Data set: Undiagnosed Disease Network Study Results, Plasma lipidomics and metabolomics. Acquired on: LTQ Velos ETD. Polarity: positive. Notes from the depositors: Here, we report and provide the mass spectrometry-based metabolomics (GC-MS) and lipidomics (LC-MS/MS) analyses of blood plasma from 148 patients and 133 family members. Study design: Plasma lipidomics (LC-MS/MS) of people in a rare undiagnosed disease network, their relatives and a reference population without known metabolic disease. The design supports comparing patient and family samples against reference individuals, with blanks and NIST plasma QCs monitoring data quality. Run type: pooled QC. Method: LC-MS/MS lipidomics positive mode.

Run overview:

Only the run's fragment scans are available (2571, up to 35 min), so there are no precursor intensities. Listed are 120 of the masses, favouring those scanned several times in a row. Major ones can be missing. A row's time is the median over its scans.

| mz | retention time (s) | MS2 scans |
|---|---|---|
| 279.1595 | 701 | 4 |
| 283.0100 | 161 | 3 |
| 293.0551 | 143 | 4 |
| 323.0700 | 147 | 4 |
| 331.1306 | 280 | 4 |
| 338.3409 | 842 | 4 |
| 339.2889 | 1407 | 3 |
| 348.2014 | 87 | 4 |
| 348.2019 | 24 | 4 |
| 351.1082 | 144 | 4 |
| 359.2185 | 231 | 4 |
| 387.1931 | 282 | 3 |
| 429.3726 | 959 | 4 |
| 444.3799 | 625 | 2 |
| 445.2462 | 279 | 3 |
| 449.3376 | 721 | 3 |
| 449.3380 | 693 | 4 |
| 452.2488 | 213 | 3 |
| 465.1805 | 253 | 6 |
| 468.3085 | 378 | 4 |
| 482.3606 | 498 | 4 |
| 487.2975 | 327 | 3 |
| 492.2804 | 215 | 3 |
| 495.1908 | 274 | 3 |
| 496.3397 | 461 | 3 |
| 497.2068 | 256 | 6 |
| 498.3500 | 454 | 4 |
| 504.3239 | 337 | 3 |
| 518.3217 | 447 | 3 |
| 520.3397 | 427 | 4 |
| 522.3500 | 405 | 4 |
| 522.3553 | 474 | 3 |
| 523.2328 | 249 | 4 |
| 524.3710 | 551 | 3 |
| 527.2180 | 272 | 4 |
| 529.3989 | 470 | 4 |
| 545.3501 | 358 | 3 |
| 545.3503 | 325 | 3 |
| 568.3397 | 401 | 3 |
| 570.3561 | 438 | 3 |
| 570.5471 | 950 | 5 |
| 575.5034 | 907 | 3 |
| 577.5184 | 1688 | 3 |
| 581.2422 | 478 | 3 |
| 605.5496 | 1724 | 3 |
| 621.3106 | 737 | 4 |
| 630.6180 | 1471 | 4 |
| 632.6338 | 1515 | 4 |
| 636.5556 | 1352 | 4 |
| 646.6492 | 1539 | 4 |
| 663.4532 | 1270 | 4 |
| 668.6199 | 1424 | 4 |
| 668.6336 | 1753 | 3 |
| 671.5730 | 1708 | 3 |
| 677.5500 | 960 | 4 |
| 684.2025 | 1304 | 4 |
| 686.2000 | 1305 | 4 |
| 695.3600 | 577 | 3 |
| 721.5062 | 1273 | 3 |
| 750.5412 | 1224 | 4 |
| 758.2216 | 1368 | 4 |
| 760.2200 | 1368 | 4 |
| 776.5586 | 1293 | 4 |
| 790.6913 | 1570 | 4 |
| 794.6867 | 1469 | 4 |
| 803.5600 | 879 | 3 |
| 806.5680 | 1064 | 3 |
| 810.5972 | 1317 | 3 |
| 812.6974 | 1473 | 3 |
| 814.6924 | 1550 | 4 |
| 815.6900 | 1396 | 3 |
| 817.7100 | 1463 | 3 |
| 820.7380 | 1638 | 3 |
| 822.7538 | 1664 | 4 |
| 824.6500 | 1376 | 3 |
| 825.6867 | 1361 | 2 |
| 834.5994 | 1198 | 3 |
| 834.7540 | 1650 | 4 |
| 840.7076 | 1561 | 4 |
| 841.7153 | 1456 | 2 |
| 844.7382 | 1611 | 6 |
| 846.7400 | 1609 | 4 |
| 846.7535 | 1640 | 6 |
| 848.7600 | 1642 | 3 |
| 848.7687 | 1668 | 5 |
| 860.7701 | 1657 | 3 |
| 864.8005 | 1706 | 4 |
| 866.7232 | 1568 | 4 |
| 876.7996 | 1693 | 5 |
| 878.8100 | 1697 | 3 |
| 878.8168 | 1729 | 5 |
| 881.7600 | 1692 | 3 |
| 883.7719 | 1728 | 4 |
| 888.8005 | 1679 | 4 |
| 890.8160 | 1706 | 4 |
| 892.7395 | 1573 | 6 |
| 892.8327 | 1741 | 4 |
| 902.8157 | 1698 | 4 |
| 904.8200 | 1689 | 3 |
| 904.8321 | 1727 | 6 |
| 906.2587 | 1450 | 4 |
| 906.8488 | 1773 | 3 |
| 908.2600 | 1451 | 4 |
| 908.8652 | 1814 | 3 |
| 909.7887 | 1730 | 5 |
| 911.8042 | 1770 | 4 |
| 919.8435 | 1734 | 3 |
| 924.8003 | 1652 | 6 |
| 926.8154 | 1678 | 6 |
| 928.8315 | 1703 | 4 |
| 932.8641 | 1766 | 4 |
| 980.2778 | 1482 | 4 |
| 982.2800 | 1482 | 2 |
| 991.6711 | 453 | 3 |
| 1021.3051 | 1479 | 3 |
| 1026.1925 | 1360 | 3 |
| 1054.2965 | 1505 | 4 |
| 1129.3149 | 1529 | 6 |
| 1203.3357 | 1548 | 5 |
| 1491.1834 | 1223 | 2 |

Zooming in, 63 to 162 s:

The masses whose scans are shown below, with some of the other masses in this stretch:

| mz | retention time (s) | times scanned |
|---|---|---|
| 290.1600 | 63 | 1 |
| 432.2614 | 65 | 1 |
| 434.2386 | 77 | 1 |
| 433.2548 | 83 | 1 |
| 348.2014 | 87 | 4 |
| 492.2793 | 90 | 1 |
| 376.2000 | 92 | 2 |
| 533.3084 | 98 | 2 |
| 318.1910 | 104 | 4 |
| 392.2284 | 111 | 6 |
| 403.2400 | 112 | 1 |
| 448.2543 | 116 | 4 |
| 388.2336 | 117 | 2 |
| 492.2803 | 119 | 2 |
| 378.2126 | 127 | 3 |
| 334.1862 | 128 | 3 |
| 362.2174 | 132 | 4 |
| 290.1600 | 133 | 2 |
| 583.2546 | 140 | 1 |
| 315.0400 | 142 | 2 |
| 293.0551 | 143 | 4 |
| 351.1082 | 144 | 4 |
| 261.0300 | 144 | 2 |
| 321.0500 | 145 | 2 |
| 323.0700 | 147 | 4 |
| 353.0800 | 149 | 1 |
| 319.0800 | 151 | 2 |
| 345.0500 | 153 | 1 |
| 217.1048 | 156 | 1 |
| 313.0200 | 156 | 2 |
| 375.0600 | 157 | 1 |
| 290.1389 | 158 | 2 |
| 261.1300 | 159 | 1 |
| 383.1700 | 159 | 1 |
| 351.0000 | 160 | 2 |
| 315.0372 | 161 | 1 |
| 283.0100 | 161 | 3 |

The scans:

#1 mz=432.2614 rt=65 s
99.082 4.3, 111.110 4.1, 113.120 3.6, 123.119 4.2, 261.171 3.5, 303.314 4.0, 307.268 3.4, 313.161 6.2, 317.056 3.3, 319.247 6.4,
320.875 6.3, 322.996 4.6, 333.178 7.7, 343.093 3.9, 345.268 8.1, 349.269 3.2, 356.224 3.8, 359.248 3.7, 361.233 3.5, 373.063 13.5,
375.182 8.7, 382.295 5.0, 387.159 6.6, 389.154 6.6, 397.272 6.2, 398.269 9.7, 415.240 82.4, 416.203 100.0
Tentative composition C22H34N5O4+. This scan alone may not settle the call.

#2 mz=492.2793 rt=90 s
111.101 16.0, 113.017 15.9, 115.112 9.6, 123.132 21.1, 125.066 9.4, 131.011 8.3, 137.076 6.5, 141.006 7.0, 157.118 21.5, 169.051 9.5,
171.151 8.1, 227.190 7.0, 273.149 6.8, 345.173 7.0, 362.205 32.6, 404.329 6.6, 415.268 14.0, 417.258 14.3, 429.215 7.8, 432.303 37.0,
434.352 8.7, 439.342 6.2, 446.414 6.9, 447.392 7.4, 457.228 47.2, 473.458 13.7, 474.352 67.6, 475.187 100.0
Composition C23H42NO10+; not identified further. This scan alone may not settle the call.

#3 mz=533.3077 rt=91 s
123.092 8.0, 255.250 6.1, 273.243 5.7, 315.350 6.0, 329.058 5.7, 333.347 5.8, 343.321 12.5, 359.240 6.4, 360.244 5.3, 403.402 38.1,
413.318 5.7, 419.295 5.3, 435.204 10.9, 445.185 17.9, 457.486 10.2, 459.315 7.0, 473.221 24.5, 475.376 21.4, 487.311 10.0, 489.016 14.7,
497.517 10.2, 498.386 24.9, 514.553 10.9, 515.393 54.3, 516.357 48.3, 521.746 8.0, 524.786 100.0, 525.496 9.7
Tentative composition C30H45O8+. This scan alone may not settle the call. Some main peaks are unassigned, so the spectrum may be mixed.

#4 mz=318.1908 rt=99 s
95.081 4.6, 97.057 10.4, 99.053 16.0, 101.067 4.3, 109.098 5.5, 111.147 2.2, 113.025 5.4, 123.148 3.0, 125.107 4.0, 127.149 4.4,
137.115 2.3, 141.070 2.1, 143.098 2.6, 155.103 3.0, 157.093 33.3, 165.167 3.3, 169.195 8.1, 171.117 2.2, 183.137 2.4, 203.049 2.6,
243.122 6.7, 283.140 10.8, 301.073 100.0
Composition C15H28NO6+; not identified further. This scan alone may not settle the call. Some main peaks are unassigned, so the spectrum may be mixed.

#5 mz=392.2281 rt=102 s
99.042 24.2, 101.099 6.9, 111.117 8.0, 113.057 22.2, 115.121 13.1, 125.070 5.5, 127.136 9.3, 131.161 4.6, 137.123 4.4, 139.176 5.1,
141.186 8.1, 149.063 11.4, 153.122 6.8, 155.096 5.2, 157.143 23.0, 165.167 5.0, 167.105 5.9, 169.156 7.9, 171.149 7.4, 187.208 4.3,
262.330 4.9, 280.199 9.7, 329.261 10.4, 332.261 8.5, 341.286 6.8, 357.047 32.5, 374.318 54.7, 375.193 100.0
Fragments with one fitting formula: 171.149 C9H19N2O+, 111.117 C8H15+. No formula scored well. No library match.

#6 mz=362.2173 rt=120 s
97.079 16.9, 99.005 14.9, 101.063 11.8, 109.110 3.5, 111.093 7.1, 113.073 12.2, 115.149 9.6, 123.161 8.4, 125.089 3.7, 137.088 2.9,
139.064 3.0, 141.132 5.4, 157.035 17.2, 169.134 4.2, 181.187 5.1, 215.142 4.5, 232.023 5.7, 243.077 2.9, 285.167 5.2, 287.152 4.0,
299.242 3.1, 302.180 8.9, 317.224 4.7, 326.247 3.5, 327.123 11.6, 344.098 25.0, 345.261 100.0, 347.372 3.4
Composition C17H32NO7+; not identified further. This scan alone may not settle the call. Some main peaks are unassigned, so the spectrum may be mixed.

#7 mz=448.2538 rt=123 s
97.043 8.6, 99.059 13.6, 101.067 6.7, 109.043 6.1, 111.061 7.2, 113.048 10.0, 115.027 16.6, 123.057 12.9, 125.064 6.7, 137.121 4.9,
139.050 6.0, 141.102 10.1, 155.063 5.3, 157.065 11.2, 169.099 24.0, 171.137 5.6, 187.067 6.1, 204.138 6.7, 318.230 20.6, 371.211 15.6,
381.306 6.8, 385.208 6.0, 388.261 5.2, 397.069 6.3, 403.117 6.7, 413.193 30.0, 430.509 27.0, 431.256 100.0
Fragments with one fitting formula: 141.102 C7H13N2O+, 139.050 C6H7N2O2+. No formula scored well. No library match.

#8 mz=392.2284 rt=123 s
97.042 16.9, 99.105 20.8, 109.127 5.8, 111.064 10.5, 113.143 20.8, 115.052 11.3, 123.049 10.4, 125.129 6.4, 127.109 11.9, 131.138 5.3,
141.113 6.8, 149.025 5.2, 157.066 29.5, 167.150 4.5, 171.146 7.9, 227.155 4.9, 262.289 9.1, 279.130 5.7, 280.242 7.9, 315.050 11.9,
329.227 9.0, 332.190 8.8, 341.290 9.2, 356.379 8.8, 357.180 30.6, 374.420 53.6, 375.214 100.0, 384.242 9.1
Tentative composition C18H34NO8+. This scan alone may not settle the call.

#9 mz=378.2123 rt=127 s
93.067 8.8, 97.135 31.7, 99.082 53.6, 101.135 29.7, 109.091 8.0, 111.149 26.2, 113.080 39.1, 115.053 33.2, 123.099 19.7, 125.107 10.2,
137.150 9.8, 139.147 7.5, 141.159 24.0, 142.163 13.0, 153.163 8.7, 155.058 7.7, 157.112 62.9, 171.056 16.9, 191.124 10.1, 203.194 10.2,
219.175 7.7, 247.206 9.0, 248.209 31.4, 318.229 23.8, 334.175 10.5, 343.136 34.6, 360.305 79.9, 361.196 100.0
Fragments with one fitting formula: 125.107 C7H13N2+. No formula scored well. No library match.

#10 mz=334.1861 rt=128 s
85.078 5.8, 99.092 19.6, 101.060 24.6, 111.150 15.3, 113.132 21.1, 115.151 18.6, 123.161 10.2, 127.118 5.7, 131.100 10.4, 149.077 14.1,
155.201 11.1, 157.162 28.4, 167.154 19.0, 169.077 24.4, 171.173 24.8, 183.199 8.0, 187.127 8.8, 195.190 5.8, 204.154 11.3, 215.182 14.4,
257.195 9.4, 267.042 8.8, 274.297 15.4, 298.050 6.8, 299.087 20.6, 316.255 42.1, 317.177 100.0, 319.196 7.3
Composition C15H28NO7+; not identified further. This scan alone may not settle the call. Some main peaks are unassigned, so the spectrum may be mixed.

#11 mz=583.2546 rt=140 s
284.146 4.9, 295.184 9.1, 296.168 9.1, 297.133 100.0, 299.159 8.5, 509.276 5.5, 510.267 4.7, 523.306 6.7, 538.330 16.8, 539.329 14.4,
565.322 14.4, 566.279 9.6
Tentative composition C33H35N4O6+. This scan alone may not settle the call.
Peak assignments:
- 297.133 = C15H21O6+
- 299.159 = C14H23N2O5+

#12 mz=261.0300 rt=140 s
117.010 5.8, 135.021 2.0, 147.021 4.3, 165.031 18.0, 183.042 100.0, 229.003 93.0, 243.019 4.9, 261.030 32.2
Reads as metal adduct ion.

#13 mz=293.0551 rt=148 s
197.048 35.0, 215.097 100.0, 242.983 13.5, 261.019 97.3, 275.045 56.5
Reads as inorganic or metal-containing ion. This scan alone may not settle the call.

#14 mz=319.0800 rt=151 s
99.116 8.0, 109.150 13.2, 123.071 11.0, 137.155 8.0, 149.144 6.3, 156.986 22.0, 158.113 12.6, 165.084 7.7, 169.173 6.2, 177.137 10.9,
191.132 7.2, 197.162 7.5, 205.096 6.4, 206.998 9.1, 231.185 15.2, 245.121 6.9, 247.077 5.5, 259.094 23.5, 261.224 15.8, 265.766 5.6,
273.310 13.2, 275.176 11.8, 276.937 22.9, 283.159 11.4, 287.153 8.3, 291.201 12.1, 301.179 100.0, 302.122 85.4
Fragments with one fitting formula: 99.116 C7H15+. No formula scored well. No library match.

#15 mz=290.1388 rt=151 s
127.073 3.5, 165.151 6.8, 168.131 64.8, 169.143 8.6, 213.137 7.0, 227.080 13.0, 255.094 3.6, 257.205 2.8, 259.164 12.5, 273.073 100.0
Composition C16H20NO4+; not identified further. This scan alone may not settle the call. Some main peaks are unassigned, so the spectrum may be mixed.

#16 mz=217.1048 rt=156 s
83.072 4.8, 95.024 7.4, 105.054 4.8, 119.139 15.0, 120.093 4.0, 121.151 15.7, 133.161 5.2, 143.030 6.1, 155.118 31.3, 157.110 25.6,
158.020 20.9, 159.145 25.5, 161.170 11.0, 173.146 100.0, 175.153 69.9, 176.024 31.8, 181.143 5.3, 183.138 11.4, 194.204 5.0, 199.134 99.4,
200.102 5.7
Fragments with one fitting formula: 95.024 C4H3N2O+. No formula scored well. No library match.

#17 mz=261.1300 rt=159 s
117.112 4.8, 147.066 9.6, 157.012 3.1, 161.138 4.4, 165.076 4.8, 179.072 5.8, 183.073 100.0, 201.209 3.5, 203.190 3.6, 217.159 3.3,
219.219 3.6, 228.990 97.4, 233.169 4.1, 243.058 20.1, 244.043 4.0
Tentative composition C10H22NaO6+. This ion alone may not settle the call.

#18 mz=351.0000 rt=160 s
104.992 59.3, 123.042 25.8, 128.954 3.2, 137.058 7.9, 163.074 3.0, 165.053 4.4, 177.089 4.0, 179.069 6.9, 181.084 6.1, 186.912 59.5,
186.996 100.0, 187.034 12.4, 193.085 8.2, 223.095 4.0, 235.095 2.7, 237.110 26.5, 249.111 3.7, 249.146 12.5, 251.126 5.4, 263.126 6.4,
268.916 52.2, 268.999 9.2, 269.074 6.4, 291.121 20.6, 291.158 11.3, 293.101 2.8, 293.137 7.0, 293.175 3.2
Probably not a sample metabolite as such: salt cluster ion, C8H12O8Na5+. This scan alone may not settle the call.

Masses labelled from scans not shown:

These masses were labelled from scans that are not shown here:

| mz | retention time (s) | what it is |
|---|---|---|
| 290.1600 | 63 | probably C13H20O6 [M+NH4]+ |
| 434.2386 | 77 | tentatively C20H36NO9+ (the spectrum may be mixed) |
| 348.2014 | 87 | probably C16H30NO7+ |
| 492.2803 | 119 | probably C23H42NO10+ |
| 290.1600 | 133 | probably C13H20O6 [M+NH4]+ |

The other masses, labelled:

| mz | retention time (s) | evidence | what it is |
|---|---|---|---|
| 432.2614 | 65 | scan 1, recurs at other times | tentatively C22H34N5O4+ (perhaps background, or a peak's tail) |
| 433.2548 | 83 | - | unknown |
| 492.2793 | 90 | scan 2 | probably C23H42NO10+ |
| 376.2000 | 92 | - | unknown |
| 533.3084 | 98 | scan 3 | tentatively C30H45O8+ (the spectrum may be mixed) |
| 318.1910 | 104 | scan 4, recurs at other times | probably C15H28NO6+ (the spectrum may be mixed) (perhaps background, or a peak's tail) |
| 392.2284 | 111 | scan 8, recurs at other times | tentatively C18H34NO8+ (perhaps background, or a peak's tail) |
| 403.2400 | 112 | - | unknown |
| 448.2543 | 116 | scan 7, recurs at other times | unknown (perhaps background, or a peak's tail) |
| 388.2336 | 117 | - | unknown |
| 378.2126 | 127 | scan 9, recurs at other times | unknown (perhaps background, or a peak's tail) |
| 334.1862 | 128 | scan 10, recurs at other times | probably C15H28NO7+ (the spectrum may be mixed) (perhaps background, or a peak's tail) |
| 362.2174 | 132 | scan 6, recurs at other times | probably C17H32NO7+ (the spectrum may be mixed) (perhaps background, or a peak's tail) |
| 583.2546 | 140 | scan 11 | tentatively C33H35N4O6+ |
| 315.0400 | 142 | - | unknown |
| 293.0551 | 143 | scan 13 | probably an inorganic or metal-containing ion |
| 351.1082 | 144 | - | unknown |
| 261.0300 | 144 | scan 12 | probably a metal adduct ion |
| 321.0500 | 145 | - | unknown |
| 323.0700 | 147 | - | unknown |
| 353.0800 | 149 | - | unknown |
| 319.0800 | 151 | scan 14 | unknown |
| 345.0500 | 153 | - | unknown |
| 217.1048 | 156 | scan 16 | unknown |
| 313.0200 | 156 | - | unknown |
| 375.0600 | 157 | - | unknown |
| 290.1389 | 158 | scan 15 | probably C16H20NO4+ (the spectrum may be mixed) |
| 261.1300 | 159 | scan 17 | tentatively C10H22NaO6+ |
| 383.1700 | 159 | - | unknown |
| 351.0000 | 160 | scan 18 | probably a salt cluster ion |
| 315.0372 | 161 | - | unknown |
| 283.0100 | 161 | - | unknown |